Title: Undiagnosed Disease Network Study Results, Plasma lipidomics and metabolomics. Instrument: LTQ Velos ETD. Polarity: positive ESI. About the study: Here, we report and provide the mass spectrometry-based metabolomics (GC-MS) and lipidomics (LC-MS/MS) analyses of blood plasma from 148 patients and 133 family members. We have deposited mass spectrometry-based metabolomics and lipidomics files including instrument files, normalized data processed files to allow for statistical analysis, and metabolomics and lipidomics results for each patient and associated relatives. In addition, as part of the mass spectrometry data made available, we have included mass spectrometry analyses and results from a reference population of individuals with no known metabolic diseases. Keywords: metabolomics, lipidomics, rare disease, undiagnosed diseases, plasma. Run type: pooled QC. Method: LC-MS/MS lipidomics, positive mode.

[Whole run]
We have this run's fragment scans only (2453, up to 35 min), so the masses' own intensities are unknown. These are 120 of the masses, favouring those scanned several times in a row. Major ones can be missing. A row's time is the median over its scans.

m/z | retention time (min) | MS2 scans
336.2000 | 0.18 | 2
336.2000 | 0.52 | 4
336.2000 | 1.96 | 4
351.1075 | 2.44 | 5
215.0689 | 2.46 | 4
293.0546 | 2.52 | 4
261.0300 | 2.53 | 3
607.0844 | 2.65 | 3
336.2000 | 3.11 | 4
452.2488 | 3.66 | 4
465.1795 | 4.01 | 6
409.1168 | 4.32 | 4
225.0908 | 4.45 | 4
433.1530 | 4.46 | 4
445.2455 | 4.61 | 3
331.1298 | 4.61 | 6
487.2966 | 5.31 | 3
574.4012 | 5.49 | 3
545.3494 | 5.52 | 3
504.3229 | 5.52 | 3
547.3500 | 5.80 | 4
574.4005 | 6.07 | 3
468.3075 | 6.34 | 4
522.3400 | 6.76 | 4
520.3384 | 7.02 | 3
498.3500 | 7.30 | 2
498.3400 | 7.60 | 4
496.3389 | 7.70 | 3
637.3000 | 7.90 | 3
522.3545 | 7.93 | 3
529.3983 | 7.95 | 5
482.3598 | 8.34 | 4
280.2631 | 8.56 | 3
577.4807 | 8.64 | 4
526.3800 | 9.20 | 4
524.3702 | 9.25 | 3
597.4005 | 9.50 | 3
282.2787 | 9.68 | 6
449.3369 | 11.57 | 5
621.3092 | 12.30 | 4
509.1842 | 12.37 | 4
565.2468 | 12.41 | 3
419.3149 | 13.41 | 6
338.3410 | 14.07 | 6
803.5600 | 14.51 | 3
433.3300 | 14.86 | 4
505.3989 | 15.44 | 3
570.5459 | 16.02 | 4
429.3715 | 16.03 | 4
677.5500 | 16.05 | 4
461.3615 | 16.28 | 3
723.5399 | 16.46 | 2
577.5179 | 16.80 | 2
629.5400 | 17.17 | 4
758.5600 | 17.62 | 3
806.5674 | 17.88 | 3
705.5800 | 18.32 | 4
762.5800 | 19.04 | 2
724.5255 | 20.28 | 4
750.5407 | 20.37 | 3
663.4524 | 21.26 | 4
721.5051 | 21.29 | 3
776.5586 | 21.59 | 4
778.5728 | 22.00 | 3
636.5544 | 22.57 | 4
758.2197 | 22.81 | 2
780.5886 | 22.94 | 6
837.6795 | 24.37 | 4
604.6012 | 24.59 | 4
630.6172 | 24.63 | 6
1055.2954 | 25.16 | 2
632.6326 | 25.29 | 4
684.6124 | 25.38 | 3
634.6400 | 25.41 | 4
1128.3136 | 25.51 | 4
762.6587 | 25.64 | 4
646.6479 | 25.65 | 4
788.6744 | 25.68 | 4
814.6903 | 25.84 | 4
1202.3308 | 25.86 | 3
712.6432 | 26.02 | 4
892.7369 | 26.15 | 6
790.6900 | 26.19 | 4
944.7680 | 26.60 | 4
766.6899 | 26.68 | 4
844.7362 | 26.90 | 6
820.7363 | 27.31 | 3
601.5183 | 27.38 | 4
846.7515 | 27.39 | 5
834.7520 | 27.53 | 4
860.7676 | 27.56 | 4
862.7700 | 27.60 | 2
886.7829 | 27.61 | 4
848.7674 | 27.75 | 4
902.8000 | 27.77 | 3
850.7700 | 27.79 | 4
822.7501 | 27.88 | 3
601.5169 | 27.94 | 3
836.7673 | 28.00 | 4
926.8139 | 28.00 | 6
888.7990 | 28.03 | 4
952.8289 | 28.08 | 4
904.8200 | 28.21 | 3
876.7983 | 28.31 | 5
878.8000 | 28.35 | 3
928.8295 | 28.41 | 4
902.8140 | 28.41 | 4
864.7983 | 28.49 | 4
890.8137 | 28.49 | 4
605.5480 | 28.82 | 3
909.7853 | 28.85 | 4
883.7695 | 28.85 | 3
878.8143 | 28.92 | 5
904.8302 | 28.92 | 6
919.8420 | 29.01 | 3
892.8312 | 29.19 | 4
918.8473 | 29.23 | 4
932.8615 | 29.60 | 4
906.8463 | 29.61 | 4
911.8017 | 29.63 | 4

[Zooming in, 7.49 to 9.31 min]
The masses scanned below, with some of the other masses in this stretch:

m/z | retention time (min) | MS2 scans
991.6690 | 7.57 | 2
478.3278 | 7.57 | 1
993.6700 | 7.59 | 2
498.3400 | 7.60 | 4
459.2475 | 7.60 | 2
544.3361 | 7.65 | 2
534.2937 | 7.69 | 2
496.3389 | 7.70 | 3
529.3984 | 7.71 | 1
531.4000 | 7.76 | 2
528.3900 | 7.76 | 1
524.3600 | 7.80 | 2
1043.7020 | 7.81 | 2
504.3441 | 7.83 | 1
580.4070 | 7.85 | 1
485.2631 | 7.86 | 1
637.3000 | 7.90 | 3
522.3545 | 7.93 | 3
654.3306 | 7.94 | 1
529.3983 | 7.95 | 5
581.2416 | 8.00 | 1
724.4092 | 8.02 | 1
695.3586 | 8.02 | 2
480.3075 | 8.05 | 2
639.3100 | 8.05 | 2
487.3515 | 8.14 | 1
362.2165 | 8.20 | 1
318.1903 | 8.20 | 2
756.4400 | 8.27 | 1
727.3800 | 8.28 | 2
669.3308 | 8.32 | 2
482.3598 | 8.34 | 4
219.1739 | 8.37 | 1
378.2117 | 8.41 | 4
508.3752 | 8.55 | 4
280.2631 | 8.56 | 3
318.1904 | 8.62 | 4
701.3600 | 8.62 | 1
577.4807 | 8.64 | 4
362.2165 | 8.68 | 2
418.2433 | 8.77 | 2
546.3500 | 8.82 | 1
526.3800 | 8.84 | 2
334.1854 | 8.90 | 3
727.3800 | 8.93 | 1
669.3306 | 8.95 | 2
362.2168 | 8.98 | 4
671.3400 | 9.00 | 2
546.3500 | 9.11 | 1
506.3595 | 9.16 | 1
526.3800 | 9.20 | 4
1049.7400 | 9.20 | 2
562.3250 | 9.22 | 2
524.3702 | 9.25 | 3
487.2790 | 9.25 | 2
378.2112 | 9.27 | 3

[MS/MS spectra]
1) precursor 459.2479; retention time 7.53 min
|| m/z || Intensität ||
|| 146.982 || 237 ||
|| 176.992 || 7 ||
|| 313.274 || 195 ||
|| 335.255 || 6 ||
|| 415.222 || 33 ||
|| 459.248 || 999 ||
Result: [M+Na]+ of C21H41O7P; a weak lead is C=COP(=O)(O)OCC(O)COC(=O)CCCCCCCCCCCCCCC or something close to it. Confidence 0.51. Class: Glycerophospholipids.
Possible structures for C21H41O7P [M+Na]+ (probability):
- C=COP(=O)(O)OCC(O)COC(=O)CCCCCCCCCCCCCCC, p=25%
- CCCCCCCCCCCCCCCC(=O)OCC(O)COP1(=O)OCCO1 (in silico), p=10%
- other, p=65%
Peaks:
- m/z 459.248 precursor
- m/z 313.274 C19H37O3+
- m/z 146.982 C2H5NaO4P+

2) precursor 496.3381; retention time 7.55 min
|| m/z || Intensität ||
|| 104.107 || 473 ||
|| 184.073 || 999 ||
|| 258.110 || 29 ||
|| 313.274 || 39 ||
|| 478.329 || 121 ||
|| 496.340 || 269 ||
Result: Fragments are those of a lysophosphatidylcholine. Mass fits LPC 16:0, C24H50NO7P, as [M+H]+.
Peaks:
- m/z 496.340 precursor
- m/z 478.329 C24H49NO6P+ loss of H2O
- m/z 184.073 C5H15NO4P+
- m/z 104.107 C5H14NO+

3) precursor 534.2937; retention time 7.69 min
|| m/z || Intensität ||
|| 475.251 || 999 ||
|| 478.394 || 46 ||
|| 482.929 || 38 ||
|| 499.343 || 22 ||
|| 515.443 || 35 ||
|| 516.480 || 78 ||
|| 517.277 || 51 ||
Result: Comes out with scan 2, and together they fit one molecule, C24H50NO7P, as [M+H]+ there and [M+K]+ here. The ion is then C24H50KNO7P+.

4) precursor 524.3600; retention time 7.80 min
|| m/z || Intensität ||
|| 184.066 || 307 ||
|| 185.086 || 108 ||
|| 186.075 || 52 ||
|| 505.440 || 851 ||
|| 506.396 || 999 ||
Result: Ion formula probably C26H53NO7P+. The selected precursor is its M+2 isotope peak.

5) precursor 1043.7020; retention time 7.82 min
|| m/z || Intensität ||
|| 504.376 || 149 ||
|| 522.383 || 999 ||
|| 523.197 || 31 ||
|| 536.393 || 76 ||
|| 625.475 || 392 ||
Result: Composition C52H105N2O14P2+; not identified further. A better scan would help confirm this. Some main peaks are unassigned, so the spectrum may be mixed.

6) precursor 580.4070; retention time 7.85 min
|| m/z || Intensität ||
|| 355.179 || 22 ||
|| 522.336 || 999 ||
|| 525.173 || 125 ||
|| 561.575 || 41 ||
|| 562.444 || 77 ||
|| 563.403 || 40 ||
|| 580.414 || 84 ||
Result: Ion formula probably C28H59N3O7P+. A better scan would help confirm this. Some main peaks are unassigned, so the spectrum may be mixed.

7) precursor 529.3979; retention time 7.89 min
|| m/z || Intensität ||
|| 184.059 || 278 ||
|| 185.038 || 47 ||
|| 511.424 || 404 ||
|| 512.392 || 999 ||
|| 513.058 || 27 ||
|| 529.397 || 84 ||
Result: Ion formula probably C32H53N2O4+. A better scan would help confirm this. Some main peaks are unassigned, so the spectrum may be mixed.

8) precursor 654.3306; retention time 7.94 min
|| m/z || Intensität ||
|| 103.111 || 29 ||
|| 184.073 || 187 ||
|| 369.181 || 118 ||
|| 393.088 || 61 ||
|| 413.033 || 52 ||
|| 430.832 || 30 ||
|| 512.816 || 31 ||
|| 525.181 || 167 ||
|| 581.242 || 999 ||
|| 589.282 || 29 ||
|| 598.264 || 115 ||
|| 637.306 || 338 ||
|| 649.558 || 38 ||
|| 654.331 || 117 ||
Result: Ion formula probably C33H54NO8P2+. Confidence 0.58.
Possible structures for C33H50O8P2 [M+NH4]+ (probability):
- CC(C)(C)c1ccc(OP2(=O)OCC3(CO2)COP(=O)(Oc2ccc(C(C)(C)C)cc2C(C)(C)C)OC3)c(C(C)(C)C)c1, p=33%
- other, p=67%
Peaks:
- m/z 654.331 precursor
- m/z 637.306 C33H51O8P2+ loss of NH3
- m/z 581.242 C29H43O8P2+ loss of C4H11N
- m/z 525.181 C25H35O8P2+
- m/z 369.181 C19H30O5P+
- m/z 184.073 C5H15NO4P+

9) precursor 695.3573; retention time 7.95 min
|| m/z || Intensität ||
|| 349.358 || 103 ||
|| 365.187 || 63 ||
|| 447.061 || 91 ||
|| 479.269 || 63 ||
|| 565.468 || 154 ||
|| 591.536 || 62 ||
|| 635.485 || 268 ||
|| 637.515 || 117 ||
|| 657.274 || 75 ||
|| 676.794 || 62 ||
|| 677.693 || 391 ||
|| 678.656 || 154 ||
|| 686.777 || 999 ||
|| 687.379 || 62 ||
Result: Ion formula probably C35H57N2O8P2+. Another ion of the same compound would help confirm this. Some main peaks are unassigned, so the spectrum may be mixed.

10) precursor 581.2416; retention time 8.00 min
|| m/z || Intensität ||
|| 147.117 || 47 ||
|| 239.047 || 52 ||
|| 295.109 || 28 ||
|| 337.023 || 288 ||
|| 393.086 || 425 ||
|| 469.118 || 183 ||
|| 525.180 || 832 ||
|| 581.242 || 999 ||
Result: Losses from the precursor: C4H8 to 525.180. Fragments with one fitting formula: 147.117 C11H15+.

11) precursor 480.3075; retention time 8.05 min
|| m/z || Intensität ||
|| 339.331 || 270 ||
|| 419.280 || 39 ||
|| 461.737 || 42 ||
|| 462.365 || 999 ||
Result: Composition C23H47NO7P+; not identified further. A better scan would help confirm this. Some main peaks are unassigned, so the spectrum may be mixed.

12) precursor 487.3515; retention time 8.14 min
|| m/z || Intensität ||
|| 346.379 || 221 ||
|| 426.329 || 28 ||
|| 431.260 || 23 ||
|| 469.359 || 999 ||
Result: Ion formula probably C29H47N2O4+. A better scan would help confirm this. Some main peaks are unassigned, so the spectrum may be mixed.

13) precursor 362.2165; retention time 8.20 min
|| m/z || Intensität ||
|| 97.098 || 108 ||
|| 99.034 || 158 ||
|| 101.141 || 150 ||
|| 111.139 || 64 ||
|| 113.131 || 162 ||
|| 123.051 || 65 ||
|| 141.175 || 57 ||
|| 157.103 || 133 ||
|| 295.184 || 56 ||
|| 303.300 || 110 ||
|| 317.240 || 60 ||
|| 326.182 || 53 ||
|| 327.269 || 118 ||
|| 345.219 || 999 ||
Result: Composition C17H32NO7+; not identified further. A better scan would help confirm this.

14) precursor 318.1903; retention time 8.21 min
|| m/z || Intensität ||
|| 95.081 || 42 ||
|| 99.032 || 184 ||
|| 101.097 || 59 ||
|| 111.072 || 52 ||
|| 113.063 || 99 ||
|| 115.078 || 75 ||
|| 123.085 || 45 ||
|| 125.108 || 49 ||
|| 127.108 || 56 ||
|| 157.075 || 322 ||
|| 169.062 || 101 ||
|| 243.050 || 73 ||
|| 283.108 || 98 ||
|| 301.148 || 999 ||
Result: Composition C15H28NO6+; not identified further. A better scan would help confirm this. Some main peaks are unassigned, so the spectrum may be mixed.

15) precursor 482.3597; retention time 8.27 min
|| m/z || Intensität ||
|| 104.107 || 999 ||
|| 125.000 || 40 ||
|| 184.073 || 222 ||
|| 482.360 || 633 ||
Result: Likely the lipid LPC O-16:0 (C24H52NO6P, [M+H]+). Confidence 0.84.
Peaks:
- m/z 482.360 precursor
- m/z 184.073 C5H15NO4P+
- m/z 125.000 C2H6O4P+
- m/z 104.107 C5H14NO+

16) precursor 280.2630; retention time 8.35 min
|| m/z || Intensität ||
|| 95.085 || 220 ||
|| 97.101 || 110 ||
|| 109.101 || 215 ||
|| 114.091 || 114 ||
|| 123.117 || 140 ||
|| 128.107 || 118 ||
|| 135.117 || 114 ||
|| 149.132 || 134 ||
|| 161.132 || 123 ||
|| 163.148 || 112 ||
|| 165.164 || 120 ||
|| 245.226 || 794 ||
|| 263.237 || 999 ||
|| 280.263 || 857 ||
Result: Likely the lipid FA 18:2 amide (C18H33NO, [M+H]+). Confidence 0.76.
Peaks:
- m/z 280.263 precursor
- m/z 263.237 C18H31O+ loss of NH3
- m/z 245.226 C18H29+ loss of H2O + NH3
- m/z 165.164 C12H21+
- m/z 163.148 C12H19+
- m/z 149.132 C11H17+
- m/z 135.117 C10H15+
- m/z 128.107 C7H14NO+
- m/z 123.117 C9H15+
- m/z 114.091 C6H12NO+
- m/z 109.101 C8H13+
- m/z 97.101 C7H13+
- m/z 95.085 C7H11+

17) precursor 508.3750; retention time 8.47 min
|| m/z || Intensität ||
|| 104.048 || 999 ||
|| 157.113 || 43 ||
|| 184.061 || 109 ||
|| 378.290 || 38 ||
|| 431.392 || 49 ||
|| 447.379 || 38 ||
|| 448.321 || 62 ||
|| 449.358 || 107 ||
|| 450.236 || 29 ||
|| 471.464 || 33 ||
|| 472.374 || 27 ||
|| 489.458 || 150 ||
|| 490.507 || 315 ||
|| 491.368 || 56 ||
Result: Ion formula probably C26H55NO6P+.

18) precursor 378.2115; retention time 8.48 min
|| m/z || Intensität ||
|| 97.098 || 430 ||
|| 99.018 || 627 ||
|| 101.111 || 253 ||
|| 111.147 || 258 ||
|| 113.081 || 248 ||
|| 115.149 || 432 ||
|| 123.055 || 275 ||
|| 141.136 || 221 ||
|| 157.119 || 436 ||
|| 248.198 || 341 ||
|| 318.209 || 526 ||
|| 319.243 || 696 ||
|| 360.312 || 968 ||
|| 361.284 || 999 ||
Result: Fragments with one fitting formula: 115.149 C8H19+, 113.081 C4H9N4+, 99.018 C3H3N2O2+.

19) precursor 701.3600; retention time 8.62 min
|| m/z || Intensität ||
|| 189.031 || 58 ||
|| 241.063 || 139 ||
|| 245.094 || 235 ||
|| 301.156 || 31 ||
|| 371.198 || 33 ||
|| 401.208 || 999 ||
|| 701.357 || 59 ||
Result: Ion formula probably C35H59O10P2+. Confidence 0.75.
Peaks:
- m/z 701.357 precursor
- m/z 401.208 C20H34O6P+
- m/z 245.094 C11H18O4P+
- m/z 241.063 C11H14O4P+
- m/z 189.031 C7H10O4P+

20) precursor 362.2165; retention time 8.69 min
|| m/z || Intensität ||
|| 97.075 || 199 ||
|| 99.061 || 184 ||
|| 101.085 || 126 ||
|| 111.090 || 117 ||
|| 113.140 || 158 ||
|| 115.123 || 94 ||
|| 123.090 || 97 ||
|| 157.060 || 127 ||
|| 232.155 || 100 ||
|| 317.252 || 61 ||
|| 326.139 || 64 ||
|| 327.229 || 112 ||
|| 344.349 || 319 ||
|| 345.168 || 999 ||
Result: Composition C17H32NO7+; not identified further. A better scan would help confirm this.

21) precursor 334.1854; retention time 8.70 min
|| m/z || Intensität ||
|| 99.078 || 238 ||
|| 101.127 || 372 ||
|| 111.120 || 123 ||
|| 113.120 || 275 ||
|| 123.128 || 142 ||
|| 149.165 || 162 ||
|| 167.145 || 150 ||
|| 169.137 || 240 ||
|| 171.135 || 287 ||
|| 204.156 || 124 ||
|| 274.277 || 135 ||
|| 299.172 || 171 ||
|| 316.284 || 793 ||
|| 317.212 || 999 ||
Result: Composition C15H28NO7+; not identified further. A better scan would help confirm this.

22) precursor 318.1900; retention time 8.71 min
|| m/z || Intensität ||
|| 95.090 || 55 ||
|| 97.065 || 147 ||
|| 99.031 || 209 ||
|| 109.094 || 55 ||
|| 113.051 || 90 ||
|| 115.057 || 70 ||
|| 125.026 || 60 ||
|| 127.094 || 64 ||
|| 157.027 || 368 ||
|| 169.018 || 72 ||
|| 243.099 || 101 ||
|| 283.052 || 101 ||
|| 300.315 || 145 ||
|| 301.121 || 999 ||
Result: Composition C15H28NO6+; not identified further. A better scan would help confirm this. Some main peaks are unassigned, so the spectrum may be mixed.

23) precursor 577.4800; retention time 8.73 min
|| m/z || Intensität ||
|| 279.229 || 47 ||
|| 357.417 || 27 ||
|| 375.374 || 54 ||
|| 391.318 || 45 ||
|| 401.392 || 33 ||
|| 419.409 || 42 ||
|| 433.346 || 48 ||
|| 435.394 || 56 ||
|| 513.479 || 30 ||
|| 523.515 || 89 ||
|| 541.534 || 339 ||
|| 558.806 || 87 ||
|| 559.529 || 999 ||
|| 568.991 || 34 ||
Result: Composition C36H65O5+; not identified further. A better scan would help confirm this. Some main peaks are unassigned, so the spectrum may be mixed.

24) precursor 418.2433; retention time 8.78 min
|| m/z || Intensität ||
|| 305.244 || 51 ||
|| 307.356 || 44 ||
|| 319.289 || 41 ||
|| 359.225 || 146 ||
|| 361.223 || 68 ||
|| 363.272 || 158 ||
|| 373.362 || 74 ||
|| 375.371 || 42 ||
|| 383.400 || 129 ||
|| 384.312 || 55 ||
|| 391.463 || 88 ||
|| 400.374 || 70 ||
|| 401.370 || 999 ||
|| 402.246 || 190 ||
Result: Ion formula probably C20H36NO8+. A better scan would help confirm this. Some main peaks are unassigned, so the spectrum may be mixed.

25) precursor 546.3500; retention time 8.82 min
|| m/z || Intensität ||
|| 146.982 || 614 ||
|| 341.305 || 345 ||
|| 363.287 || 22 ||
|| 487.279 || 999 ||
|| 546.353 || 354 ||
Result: Likely the lipid LPC 18:0 (C26H54NO7P, [M+Na]+). Confidence 0.74.
Peaks:
- m/z 546.353 precursor
- m/z 487.279 C23H45NaO7P+ loss of C3H9N
- m/z 341.305 C21H41O3+
- m/z 146.982 C2H5NaO4P+

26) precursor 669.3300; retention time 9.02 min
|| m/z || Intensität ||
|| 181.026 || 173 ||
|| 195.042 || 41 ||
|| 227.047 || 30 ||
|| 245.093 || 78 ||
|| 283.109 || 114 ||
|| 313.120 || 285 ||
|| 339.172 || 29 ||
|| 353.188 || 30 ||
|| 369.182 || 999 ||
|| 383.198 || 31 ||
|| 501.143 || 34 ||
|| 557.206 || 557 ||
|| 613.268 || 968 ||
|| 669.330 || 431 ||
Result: Losses from the precursor: C4H8 to 613.268. Candidate ion formulas, none certain: C41H46N2NaO5+, score 0.12.

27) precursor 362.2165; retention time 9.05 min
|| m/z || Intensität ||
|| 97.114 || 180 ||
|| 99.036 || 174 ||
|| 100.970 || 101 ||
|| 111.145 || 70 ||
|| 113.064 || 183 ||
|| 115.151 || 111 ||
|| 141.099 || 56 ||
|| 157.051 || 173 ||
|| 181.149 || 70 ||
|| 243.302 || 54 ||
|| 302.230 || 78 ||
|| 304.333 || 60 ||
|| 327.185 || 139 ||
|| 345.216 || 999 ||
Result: Composition C17H32NO7+; not identified further. A better scan would help confirm this.

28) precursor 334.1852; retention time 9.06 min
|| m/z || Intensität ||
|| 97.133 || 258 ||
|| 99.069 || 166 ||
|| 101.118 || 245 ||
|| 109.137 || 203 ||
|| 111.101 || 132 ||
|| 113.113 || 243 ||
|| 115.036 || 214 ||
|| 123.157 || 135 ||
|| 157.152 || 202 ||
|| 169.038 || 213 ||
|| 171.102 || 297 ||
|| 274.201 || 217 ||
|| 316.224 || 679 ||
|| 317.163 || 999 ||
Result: Fragments with one fitting formula: 171.102 C9H15O3+.

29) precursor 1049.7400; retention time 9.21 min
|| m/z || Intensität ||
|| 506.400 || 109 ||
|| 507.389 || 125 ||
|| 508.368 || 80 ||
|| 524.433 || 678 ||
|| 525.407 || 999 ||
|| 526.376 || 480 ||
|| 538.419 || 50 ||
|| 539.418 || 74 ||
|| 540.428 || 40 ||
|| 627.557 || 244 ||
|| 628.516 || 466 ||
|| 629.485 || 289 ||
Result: Ion formula probably C52H109N2O14P2+. The selected precursor is its M+2 isotope peak.

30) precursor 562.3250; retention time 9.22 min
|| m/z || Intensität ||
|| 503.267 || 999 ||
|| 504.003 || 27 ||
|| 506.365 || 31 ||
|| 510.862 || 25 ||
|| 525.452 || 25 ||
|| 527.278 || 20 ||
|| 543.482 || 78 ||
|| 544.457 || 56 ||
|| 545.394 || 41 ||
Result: Composition C26H54KNO7P+; not identified further. A better scan would help confirm this. Some main peaks are unassigned, so the spectrum may be mixed.

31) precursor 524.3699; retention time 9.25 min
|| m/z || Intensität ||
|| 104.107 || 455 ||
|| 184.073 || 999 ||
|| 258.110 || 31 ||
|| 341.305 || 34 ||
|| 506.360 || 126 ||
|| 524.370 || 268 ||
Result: LPC 18:0, C26H54NO7P, [M+H]+; lysophosphatidylcholine by its class-specific fragments.
Peaks:
- m/z 524.370 precursor
- m/z 506.360 C26H53NO6P+ loss of H2O
- m/z 184.073 C5H15NO4P+
- m/z 104.107 C5H14NO+

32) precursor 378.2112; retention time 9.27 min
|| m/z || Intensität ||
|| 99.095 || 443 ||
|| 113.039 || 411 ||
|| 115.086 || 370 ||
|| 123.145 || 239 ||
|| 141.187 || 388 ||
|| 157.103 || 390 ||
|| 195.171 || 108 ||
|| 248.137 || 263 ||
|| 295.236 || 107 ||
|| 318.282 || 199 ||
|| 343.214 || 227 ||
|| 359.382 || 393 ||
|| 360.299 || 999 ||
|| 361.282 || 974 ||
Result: Fragments with one fitting formula: 115.086 C5H11N2O+, 113.039 C9H5+.

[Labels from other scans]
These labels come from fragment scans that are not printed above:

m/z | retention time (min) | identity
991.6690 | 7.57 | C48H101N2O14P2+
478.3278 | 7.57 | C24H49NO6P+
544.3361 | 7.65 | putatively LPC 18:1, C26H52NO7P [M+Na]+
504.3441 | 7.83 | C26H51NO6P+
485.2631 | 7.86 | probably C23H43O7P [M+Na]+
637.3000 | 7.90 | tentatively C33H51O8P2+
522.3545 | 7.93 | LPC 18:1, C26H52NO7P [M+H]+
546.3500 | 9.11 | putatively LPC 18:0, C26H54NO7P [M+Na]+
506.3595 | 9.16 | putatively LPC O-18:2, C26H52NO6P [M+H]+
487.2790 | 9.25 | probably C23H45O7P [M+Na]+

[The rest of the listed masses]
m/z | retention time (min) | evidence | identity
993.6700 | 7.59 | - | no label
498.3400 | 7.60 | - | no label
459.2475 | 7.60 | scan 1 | tentatively C=COP(=O)(O)OCC(O)COC(=O)CCCCCCCCCCCCCCC or an isomer, C21H41O7P [M+Na]+
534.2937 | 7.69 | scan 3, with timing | probably [M+K]+ of the molecule that gives 496.3389 (LPC 16:0)
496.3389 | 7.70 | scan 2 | LPC 16:0, C24H50NO7P [M+H]+
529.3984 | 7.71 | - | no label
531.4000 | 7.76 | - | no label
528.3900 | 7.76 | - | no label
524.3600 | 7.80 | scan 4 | perhaps an isotope peak of C26H53NO7P+
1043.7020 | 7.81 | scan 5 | probably C52H105N2O14P2+ (the spectrum may be mixed)
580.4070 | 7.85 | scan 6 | tentatively C28H59N3O7P+ (the spectrum may be mixed)
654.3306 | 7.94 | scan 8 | tentatively C33H54NO8P2+
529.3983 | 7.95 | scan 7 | tentatively C32H53N2O4+ (the spectrum may be mixed)
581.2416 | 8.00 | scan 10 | no label
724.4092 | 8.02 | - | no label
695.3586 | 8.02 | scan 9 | tentatively C35H57N2O8P2+ (the spectrum may be mixed)
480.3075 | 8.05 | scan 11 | probably C23H47NO7P+ (the spectrum may be mixed)
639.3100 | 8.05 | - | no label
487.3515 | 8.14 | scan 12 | tentatively C29H47N2O4+ (the spectrum may be mixed)
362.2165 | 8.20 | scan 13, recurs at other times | probably C17H32NO7+ (perhaps background, or a peak's tail)
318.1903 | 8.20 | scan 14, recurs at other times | probably C15H28NO6+ (the spectrum may be mixed) (perhaps background, or a peak's tail)
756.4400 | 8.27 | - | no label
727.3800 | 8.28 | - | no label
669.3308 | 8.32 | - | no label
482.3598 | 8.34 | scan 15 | likely LPC O-16:0, C24H52NO6P [M+H]+
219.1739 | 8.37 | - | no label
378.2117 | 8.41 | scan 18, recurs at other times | no label (perhaps background, or a peak's tail)
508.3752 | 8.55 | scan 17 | tentatively C26H55NO6P+
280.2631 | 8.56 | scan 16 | likely FA 18:2 amide, C18H33NO [M+H]+
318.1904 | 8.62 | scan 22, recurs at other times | probably C15H28NO6+ (the spectrum may be mixed) (perhaps background, or a peak's tail)
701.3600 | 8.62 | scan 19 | tentatively C35H59O10P2+
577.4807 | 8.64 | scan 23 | probably C36H65O5+ (the spectrum may be mixed)
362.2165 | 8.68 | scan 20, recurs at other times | probably C17H32NO7+ (perhaps background, or a peak's tail)
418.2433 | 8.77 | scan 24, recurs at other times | tentatively C20H36NO8+ (the spectrum may be mixed) (perhaps background, or a peak's tail)
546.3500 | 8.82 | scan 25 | likely LPC 18:0, C26H54NO7P [M+Na]+
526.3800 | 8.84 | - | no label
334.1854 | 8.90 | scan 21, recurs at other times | probably C15H28NO7+ (perhaps background, or a peak's tail)
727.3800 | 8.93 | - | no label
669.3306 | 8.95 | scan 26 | no label
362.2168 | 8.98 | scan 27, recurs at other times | probably C17H32NO7+ (perhaps background, or a peak's tail)
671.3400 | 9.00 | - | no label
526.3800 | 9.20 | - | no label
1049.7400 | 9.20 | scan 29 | perhaps an isotope peak of C52H109N2O14P2+
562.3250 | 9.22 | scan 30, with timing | probably [M+K]+ of the molecule that gives 524.3702 (LPC 18:0)
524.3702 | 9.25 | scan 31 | LPC 18:0, C26H54NO7P [M+H]+
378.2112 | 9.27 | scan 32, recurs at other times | no label (perhaps background, or a peak's tail)

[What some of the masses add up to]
- At 7.70 min, 2 masses probably come from one molecule, LPC 16:0 (C24H50NO7P): 496.3389 [M+H]+ and 534.2937 [M+K]+.
- At 9.25 min, 2 masses probably come from one molecule, LPC 18:0 (C26H54NO7P): 524.3702 [M+H]+ and 562.3250 [M+K]+.